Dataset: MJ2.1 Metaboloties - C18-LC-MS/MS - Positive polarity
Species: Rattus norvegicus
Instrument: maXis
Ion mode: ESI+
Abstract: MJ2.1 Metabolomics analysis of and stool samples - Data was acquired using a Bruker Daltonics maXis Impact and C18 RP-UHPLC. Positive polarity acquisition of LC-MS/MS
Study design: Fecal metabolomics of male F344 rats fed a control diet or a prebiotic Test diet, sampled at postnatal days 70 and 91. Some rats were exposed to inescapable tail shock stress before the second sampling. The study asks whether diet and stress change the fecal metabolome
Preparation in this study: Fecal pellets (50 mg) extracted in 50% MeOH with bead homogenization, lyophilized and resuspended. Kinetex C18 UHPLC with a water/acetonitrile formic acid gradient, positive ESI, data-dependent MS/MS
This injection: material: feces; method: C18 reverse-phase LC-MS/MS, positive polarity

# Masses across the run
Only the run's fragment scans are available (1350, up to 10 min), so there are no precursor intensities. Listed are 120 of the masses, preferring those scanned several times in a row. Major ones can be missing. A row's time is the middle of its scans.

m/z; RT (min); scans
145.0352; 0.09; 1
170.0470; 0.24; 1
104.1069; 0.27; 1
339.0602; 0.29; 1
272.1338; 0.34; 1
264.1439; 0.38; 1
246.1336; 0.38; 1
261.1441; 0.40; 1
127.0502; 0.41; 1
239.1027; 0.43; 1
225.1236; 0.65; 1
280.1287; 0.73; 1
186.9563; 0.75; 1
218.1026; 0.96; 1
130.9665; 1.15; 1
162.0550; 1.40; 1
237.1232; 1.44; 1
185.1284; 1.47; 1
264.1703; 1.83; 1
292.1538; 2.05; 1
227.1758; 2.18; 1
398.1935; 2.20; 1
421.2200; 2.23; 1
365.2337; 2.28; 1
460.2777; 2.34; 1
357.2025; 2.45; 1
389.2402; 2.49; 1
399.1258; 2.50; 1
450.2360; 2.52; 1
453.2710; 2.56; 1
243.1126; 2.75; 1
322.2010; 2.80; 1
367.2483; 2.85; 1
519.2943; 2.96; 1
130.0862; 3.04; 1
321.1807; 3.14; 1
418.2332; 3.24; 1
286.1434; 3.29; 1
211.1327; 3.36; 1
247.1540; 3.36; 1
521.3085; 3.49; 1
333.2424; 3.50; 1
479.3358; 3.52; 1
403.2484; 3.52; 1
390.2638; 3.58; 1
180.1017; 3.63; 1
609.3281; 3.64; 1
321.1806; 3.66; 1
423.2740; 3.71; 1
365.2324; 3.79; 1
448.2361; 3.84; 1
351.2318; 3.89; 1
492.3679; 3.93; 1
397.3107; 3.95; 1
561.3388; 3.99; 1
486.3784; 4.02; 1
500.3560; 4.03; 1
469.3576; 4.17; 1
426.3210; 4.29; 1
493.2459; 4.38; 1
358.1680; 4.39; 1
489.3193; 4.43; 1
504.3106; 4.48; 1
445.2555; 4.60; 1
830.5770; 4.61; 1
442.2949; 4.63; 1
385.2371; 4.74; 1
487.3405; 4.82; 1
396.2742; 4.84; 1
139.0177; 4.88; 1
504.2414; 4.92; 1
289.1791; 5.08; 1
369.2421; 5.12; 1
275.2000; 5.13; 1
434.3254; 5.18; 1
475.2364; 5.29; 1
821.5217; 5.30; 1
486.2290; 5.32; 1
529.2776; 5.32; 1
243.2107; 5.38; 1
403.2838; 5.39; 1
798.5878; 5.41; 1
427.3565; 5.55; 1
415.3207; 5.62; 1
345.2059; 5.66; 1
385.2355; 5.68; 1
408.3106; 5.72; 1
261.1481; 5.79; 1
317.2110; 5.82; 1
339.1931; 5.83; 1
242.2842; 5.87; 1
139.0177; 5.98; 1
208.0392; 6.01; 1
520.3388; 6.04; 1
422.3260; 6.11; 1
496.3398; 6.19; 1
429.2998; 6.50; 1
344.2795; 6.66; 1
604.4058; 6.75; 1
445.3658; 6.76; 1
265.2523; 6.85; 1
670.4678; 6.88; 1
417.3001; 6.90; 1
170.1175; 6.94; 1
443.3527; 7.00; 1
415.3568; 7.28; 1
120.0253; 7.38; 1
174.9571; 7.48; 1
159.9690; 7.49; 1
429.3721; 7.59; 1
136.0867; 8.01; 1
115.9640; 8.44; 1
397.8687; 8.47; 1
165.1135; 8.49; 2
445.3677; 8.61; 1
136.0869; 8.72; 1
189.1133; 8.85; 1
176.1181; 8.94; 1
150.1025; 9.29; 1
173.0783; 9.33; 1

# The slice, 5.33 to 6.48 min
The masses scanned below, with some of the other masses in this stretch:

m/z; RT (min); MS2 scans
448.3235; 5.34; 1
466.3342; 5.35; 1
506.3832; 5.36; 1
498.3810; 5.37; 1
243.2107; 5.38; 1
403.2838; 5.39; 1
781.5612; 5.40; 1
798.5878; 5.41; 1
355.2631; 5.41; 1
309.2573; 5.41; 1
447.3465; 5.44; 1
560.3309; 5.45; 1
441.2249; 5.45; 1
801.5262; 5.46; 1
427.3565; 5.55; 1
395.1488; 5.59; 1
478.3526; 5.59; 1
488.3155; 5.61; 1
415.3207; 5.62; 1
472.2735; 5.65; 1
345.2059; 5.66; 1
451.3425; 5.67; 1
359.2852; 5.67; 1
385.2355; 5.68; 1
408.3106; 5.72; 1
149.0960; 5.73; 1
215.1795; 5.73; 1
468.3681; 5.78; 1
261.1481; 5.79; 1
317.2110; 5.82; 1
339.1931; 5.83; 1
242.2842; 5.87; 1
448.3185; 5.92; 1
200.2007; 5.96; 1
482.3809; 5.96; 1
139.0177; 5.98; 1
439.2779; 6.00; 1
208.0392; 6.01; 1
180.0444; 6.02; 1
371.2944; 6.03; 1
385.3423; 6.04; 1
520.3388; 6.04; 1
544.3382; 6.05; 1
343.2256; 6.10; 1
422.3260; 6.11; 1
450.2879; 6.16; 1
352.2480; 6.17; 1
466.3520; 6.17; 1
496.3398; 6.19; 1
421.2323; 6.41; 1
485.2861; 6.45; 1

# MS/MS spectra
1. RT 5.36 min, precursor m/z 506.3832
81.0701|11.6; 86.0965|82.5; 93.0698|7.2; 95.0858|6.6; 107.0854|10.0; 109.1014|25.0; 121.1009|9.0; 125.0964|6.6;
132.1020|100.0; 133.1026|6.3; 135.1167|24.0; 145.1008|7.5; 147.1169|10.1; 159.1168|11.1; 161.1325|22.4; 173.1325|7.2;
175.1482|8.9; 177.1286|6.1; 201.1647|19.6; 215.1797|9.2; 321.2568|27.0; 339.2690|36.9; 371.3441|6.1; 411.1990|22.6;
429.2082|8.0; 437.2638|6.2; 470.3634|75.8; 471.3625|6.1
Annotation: C30H52NO5+; most likely C30H51NO5 as [M+H]+. No structure assigned. Class: Steroids and steroid derivatives. This scan alone may not settle the call.
Fragment ions:
  81.0701: C6H9+
  86.0965: C5H12N+
  93.0698: C7H9+
  95.0858: C7H11+
  107.0854: C8H11+
  109.1014: C8H13+
  121.1009: C9H13+
  125.0964: C8H13O+
  132.1020: C6H14NO2+
  135.1167: C10H15+
  145.1008: C11H13+
  147.1169: C11H15+
  159.1168: C12H15+
  161.1325: C12H17+
  173.1325: C13H17+
  175.1482: C13H19+
  201.1647: C15H21+
  215.1797: C16H23+
  470.3634: C30H48NO3+
Possible structures for C30H51NO5 [M+H]+ (probability):
  leucinodeoxycholic acid, CC(C)CC(NC(=O)CCC(C)C1CCC2C3CCC4CC(O)CCC4(C)C3CC(O)C12C)C(=O)O (0.40)
  Ile-DCA, CCC(C)C(NC(=O)CCC(C)C1CCC2C3CCC4CC(O)CCC4(C)C3CC(O)C12C)C(=O)O (0.09)
  Leucine conjugated chenodeoxycholic acid, CC(C)CC(NC(=O)CCC(C)C1CCC2C3C(O)CC4CC(O)CCC4(C)C3CCC12C)C(=O)O (0.03)
  not listed (0.48)

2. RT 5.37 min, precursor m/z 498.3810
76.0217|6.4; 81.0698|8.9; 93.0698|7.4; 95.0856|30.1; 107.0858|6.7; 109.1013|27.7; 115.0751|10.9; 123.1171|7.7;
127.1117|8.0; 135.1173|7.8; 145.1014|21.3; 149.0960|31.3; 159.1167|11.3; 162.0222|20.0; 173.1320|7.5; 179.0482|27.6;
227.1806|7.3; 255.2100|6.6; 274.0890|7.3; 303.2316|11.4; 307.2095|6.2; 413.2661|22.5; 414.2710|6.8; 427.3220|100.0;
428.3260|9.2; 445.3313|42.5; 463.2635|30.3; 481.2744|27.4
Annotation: Fragments with one fitting formula: 173.1320 C13H17+, 159.1167 C12H15+, 145.1014 C11H13+, 135.1173 C10H15+, 123.1171 C9H15+, 109.1013 C8H13+, 107.0858 C8H11+, 95.0856 C7H11+, 93.0698 C7H9+, 81.0698 C6H9+. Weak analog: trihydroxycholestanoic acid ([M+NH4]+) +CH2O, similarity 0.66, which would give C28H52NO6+.

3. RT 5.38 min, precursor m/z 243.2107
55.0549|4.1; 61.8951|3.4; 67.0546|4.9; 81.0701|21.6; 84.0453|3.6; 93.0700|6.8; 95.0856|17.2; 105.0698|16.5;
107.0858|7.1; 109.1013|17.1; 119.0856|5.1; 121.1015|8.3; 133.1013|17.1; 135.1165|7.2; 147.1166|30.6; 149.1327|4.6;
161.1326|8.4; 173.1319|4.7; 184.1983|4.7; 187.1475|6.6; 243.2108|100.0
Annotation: The ion is C18H27+.
Fragment ions:
  55.0549: C4H7+
  67.0546: C5H7+
  81.0701: C6H9+
  93.0700: C7H9+
  95.0856: C7H11+
  105.0698: C8H9+
  107.0858: C8H11+
  109.1013: C8H13+
  119.0856: C9H11+
  121.1015: C9H13+
  133.1013: C10H13+
  135.1165: C10H15+
  147.1166: C11H15+
  149.1327: C11H17+
  161.1326: C12H17+
  173.1319: C13H17+
  187.1475: C14H19+
  243.2108: C18H27+ precursor

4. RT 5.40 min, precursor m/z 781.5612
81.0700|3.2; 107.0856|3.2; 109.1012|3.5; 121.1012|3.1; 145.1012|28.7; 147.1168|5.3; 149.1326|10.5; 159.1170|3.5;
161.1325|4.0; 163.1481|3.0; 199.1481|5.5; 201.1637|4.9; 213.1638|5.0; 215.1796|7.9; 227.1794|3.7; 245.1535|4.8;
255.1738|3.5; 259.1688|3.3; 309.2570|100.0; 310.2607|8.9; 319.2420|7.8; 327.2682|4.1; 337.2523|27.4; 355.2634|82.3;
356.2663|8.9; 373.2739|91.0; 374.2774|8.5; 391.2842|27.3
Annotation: The ion is C48H77O8+. Class: Steroids and steroid derivatives.
Fragment ions:
  145.1012: C11H13+
  147.1168: C11H15+
  149.1326: C11H17+
  199.1481: C15H19+
  201.1637: C15H21+
  213.1638: C16H21+
  215.1796: C16H23+
  245.1535: C16H21O2+
  309.2570: C23H33+
  319.2420: C24H31+
  327.2682: C23H35O+
  337.2523: C24H33O+
  355.2634: C24H35O2+
  373.2739: C24H37O3+
  391.2842: C24H39O4+

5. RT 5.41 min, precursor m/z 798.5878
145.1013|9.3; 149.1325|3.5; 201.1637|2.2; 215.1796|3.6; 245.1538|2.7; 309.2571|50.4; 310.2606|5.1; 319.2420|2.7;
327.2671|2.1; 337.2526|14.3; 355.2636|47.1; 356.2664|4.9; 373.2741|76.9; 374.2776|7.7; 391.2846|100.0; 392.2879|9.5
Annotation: Tentatively 12-Ketolithocholic acid, CC(CCC(=O)O)C1CCC2C3CCC4CC(O)CCC4(C)C3CC(=O)C12C (C24H38O4, [2M+NH4]+). Class: Steroids and steroid derivatives. This ion alone may not settle the call.
Fragment ions:
  145.1013: C11H13+
  309.2571: C23H33+
  337.2526: C24H33O+
  355.2636: C24H35O2+
  373.2741: C24H37O3+
  391.2846: C24H39O4+

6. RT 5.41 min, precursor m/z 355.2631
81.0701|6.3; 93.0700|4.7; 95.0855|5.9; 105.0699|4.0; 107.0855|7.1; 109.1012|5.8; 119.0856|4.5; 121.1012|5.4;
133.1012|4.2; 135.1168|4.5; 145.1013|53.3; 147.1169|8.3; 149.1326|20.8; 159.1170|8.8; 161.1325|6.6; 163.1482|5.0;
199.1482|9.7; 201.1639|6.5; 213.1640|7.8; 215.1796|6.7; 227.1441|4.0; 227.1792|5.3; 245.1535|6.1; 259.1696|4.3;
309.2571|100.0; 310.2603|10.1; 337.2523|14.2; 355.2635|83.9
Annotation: Appears at about the same time as scan 5, and together they fit one molecule, C24H38O4, as [2M+NH4]+ there and [M+H-2H2O]+ here. That would make the ion C24H35O2+.
Fragment ions:
  81.0701: C6H9+
  93.0700: C7H9+
  95.0855: C7H11+
  105.0699: C8H9+
  107.0855: C8H11+
  109.1012: C8H13+
  119.0856: C9H11+
  121.1012: C9H13+
  133.1012: C10H13+
  135.1168: C10H15+
  145.1013: C11H13+
  147.1169: C11H15+
  149.1326: C11H17+
  159.1170: C12H15+
  161.1325: C12H17+
  163.1482: C12H19+
  199.1482: C15H19+
  201.1639: C15H21+
  213.1640: C16H21+
  215.1796: C16H23+
  227.1792: C17H23+
  245.1535: C16H21O2+
  259.1696: C17H23O2+
  309.2571: C23H33+
  337.2523: C24H33O+
  355.2635: C24H35O2+ precursor

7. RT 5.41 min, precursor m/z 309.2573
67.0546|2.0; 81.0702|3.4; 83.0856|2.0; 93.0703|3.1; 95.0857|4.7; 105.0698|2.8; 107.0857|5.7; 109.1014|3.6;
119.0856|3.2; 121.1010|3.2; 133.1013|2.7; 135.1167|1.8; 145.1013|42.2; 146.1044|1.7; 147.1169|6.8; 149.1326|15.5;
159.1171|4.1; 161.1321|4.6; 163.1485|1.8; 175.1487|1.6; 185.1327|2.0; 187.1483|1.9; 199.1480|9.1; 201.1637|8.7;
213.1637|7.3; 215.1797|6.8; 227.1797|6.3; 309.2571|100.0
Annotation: The ion is C23H33+. This ion alone may not settle the call.
Fragment ions:
  67.0546: C5H7+
  81.0702: C6H9+
  83.0856: C6H11+
  93.0703: C7H9+
  95.0857: C7H11+
  105.0698: C8H9+
  107.0857: C8H11+
  109.1014: C8H13+
  119.0856: C9H11+
  121.1010: C9H13+
  133.1013: C10H13+
  135.1167: C10H15+
  145.1013: C11H13+
  147.1169: C11H15+
  149.1326: C11H17+
  159.1171: C12H15+
  161.1321: C12H17+
  163.1485: C12H19+
  185.1327: C14H17+
  187.1483: C14H19+
  199.1480: C15H19+
  201.1637: C15H21+
  213.1637: C16H21+
  215.1797: C16H23+
  227.1797: C17H23+
  309.2571: C23H33+ precursor

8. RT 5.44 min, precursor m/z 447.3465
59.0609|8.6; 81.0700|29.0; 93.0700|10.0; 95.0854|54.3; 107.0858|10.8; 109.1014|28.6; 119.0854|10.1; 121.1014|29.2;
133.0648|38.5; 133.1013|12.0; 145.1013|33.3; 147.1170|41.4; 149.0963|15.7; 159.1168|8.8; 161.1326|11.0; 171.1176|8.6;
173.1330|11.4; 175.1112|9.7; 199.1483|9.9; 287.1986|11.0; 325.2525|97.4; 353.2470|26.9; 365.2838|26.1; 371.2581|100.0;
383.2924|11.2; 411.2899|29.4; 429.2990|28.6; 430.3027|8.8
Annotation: Ion formula probably C28H47O4+.
Fragment ions:
  81.0700: C6H9+
  93.0700: C7H9+
  95.0854: C7H11+
  107.0858: C8H11+
  109.1014: C8H13+
  119.0854: C9H11+
  121.1014: C9H13+
  133.0648: C9H9O+
  133.1013: C10H13+
  145.1013: C11H13+
  147.1170: C11H15+
  149.0963: C10H13O+
  159.1168: C12H15+
  161.1326: C12H17+
  171.1176: C13H15+
  173.1330: C13H17+
  175.1112: C12H15O+
  199.1483: C15H19+
  365.2838: C26H37O+

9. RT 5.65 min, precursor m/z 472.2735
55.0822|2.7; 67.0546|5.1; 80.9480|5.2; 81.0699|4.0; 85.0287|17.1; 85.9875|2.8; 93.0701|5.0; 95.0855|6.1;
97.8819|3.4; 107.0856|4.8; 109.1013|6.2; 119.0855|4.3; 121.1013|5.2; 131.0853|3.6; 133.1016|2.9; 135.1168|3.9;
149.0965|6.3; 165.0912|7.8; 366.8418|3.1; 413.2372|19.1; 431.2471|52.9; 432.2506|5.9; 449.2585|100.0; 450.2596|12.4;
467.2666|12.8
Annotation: Fragments with one fitting formula: 149.0965 C10H13O+, 121.1013 C9H13+, 109.1013 C8H13+, 95.0855 C7H11+, 85.0287 C4H5O2+, 67.0546 C5H7+.

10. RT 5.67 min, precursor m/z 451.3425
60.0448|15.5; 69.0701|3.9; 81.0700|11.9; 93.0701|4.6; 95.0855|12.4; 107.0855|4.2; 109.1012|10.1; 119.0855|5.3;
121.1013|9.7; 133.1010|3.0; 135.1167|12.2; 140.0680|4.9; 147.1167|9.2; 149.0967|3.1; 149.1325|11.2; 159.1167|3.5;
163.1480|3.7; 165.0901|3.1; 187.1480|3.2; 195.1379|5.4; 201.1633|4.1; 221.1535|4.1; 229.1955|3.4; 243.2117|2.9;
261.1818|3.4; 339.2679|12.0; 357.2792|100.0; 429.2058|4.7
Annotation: Ion formula probably C27H47O5+. Class: Steroids and steroid derivatives.
Fragment ions:
  81.0700: C6H9+
  93.0701: C7H9+
  95.0855: C7H11+
  107.0855: C8H11+
  109.1012: C8H13+
  119.0855: C9H11+
  121.1013: C9H13+
  135.1167: C10H15+
  147.1167: C11H15+
  149.1325: C11H17+
  195.1379: C12H19O2+
  201.1633: C15H21+
  221.1535: C14H21O2+
  339.2679: C24H35O+
  357.2792: C24H37O2+
Possible structures for C27H46O5 [M+H]+ (probability):
  CC(CCC(=O)OCCCO)C1CCC2C3CCC4CC(O)CCC4(C)C3CC(O)C12C (0.11)
  not listed (0.89)

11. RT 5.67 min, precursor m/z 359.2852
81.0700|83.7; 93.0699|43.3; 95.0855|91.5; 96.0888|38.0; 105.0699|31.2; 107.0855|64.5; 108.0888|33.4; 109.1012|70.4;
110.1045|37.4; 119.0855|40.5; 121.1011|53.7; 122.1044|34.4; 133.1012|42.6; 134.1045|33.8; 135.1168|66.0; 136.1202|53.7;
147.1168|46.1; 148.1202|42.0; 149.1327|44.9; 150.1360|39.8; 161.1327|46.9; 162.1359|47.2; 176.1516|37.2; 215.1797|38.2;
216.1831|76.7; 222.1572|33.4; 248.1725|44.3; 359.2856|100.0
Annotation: Fragments with one fitting formula: 149.1327 C11H17+, 147.1168 C11H15+, 135.1168 C10H15+, 133.1012 C10H13+, 121.1011 C9H13+, 119.0855 C9H11+, 109.1012 C8H13+, 107.0855 C8H11+, 105.0699 C8H9+, 95.0855 C7H11+, 93.0699 C7H9+, 81.0700 C6H9+.

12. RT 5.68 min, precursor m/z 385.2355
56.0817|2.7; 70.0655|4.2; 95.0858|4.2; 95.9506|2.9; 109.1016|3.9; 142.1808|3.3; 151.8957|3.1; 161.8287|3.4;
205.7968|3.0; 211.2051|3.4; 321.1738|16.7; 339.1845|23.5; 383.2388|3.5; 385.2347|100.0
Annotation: Fragments with one fitting formula: 109.1016 C8H13+, 95.0858 C7H11+, 70.0655 C4H8N+. Commonly read as 70.0655 (proline immonium), though other structures fit.

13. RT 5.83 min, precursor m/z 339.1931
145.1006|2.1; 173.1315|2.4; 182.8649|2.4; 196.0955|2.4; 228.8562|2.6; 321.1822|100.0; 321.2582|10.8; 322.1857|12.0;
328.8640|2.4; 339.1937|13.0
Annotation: C20H28NaO3+; most likely C20H28O3 as [M+Na]+. No structure assigned. This scan alone may not settle the call.
Fragment ions:
  321.1822: C20H26NaO2+
  339.1937: C20H28NaO3+ precursor
Possible structures for C20H28O3 [M+Na]+ (probability):
  CC(C)(O)c1ccc2c(c1)CCC1C(C)(C(=O)O)CCCC21C (0.35)
  CC(C)c1ccc2c(c1)C(O)CC1C(C)(C(=O)O)CCCC21C (0.11)
  not listed (0.54)

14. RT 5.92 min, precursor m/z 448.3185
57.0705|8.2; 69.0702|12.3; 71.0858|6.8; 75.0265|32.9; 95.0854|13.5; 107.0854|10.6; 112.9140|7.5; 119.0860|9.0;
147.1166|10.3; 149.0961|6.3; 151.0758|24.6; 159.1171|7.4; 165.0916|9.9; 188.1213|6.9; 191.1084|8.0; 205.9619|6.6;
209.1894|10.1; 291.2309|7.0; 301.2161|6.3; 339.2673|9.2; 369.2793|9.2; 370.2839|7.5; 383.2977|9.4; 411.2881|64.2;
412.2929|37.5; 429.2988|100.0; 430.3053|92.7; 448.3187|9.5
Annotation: Fragments with one fitting formula: 165.0916 C10H13O2+, 159.1171 C12H15+, 149.0961 C10H13O+, 147.1166 C11H15+, 119.0860 C9H11+, 107.0854 C8H11+, 95.0854 C7H11+, 71.0858 C5H11+, 69.0702 C5H9+, 57.0705 C4H9+. Candidate ion formulas, none certain: C25H42N3O4+ 0.10.

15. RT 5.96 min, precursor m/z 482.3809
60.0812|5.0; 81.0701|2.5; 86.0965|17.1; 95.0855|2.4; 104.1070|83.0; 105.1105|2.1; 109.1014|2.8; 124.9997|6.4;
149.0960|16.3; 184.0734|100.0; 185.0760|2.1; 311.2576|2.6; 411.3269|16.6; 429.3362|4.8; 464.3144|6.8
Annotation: Fragments with one fitting formula: 104.1070 C5H14NO+, 86.0965 C5H12N+, 60.0812 C3H10N+. Commonly read as 104.1070 (choline), though other structures fit.

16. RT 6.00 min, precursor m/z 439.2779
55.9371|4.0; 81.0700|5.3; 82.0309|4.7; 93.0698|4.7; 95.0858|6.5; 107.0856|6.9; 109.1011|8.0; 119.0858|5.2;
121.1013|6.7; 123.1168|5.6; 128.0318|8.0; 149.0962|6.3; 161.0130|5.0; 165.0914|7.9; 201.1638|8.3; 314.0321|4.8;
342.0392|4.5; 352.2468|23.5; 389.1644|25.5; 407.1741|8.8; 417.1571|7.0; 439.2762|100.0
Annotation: C21H40N2NaO6+; most likely C21H40N2O6 as [M+Na]+. No structure assigned. This ion alone may not settle the call.
Fragment ions:
  81.0700: C6H9+
  93.0698: C7H9+
  95.0858: C7H11+
  107.0856: C8H11+
  109.1011: C8H13+
  119.0858: C9H11+
  121.1013: C9H13+
  123.1168: C9H15+
  128.0318: C3H7NNaO3+
  149.0962: C10H13O+
  165.0914: C10H13O2+
  201.1638: C15H21+
  439.2762: C21H40N2NaO6+ precursor

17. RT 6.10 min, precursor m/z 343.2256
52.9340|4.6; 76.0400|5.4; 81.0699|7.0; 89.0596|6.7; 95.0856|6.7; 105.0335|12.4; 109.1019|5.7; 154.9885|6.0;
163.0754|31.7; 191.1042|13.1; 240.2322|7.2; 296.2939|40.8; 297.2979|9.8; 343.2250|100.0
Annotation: Fragments with one fitting formula: 109.1019 C8H13+, 95.0856 C7H11+, 89.0596 C4H9O2+, 81.0699 C6H9+, 76.0400 C2H6NO2+. Commonly read as 89.0596 (polyethylene glycol unit), though other structures fit.

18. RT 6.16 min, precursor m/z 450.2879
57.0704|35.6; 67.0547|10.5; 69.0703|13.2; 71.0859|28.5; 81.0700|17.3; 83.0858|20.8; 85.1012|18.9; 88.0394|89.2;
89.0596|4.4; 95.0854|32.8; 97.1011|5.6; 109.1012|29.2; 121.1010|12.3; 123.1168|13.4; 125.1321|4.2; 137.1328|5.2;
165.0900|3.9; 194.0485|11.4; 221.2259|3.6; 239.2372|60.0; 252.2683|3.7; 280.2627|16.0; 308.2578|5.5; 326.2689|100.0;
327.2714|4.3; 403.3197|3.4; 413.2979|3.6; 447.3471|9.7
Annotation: C22H44NO6S+; most likely C22H43NO6S as [M+H]+. No structure assigned.
Fragment ions:
  57.0704: C4H9+
  67.0547: C5H7+
  69.0703: C5H9+
  71.0859: C5H11+
  81.0700: C6H9+
  83.0858: C6H11+
  85.1012: C6H13+
  88.0394: C3H6NO2+
  95.0854: C7H11+
  97.1011: C7H13+
  109.1012: C8H13+
  121.1010: C9H13+
  123.1168: C9H15+
  125.1321: C9H17+
  137.1328: C10H17+
  194.0485: C6H12NO4S+
  239.2372: C16H31O+
  280.2627: C18H34NO+
  308.2578: C19H34NO2+
  326.2689: C19H36NO3+

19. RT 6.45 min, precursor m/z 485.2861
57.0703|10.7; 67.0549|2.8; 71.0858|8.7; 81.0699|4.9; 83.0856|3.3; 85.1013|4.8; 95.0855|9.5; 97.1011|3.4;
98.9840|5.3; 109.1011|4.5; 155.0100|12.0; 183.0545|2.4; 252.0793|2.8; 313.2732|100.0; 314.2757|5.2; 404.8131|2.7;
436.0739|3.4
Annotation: Tentatively the lipid LPG 16:0 (C22H45O9P, [M+H]+).
Fragment ions:
  57.0703: C4H9+
  71.0858: C5H11+
  81.0699: C6H9+
  85.1013: C6H13+
  95.0855: C7H11+
  98.9840: H4O4P+
  109.1011: C8H13+
  155.0100: C3H8O5P+
  313.2732: C19H37O3+

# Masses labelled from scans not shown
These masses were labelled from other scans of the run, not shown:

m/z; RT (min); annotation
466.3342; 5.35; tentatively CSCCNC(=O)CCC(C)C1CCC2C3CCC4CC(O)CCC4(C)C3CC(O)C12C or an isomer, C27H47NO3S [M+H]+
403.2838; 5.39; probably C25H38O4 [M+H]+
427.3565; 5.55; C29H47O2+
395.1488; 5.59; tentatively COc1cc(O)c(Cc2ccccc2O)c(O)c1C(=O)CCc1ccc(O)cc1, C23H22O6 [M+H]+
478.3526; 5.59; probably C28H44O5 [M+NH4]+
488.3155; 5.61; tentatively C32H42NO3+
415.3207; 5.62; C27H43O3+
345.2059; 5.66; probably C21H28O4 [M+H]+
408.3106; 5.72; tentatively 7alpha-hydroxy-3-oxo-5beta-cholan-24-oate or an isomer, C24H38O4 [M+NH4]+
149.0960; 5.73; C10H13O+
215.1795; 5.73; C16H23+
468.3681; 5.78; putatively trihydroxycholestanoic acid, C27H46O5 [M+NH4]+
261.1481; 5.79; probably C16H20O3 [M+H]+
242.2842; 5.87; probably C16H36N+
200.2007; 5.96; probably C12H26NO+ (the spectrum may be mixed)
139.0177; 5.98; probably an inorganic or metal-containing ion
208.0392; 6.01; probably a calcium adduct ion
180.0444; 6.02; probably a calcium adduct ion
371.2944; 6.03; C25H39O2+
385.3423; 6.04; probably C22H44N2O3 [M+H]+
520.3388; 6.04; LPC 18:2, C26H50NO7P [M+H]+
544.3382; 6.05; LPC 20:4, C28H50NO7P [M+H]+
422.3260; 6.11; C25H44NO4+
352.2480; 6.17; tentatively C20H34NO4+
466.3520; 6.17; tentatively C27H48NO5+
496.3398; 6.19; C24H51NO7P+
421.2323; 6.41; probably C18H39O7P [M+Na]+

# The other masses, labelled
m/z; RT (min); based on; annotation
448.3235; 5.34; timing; probably [M+H-H2O]+ of the molecule that gives 466.3342 (C27H47NO3S)
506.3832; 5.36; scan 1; probably C30H51NO5 [M+H]+
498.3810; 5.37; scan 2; unassigned
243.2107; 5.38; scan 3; C18H27+
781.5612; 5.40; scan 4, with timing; probably [2M+H]+ of the molecule that gives 798.5878 (tentatively 12-Ketolithocholic acid)
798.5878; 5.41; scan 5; tentatively 12-Ketolithocholic acid, C24H38O4 [2M+NH4]+
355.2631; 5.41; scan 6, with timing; probably [M+H-2H2O]+ of the molecule that gives 798.5878 (tentatively 12-Ketolithocholic acid)
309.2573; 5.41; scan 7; probably C23H33+
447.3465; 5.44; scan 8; tentatively C28H47O4+
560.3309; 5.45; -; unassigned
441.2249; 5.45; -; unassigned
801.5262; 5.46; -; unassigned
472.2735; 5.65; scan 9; unassigned
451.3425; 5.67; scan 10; tentatively C27H47O5+
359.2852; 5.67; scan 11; unassigned
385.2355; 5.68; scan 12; unassigned
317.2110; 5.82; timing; probably [M+H]+ of the molecule that gives 339.1931 (C20H28O3)
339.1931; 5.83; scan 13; probably C20H28O3 [M+Na]+
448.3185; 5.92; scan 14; unassigned
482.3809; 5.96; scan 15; unassigned
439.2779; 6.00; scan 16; probably C21H40N2O6 [M+Na]+
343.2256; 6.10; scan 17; unassigned
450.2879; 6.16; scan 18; probably C22H43NO6S [M+H]+
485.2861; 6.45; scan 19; tentatively LPG 16:0, C22H45O9P [M+H]+

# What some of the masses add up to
- At 5.35 min, 2 masses probably come from one molecule, tentatively CSCCNC(=O)CCC(C)C1CCC2C3CCC4CC(O)CCC4(C)C3CC(O)C12C or an isomer (C27H47NO3S): 466.3342 [M+H]+ and 448.3235 [M+H-H2O]+.
- At 5.41 min, 3 masses probably come from one molecule, tentatively 12-Ketolithocholic acid (C24H38O4): 798.5878 [2M+NH4]+, 355.2631 [M+H-2H2O]+ and 781.5612 [2M+H]+.
- At 5.83 min, 2 masses probably come from one molecule, C20H28O3: 339.1931 [M+Na]+ and 317.2110 [M+H]+.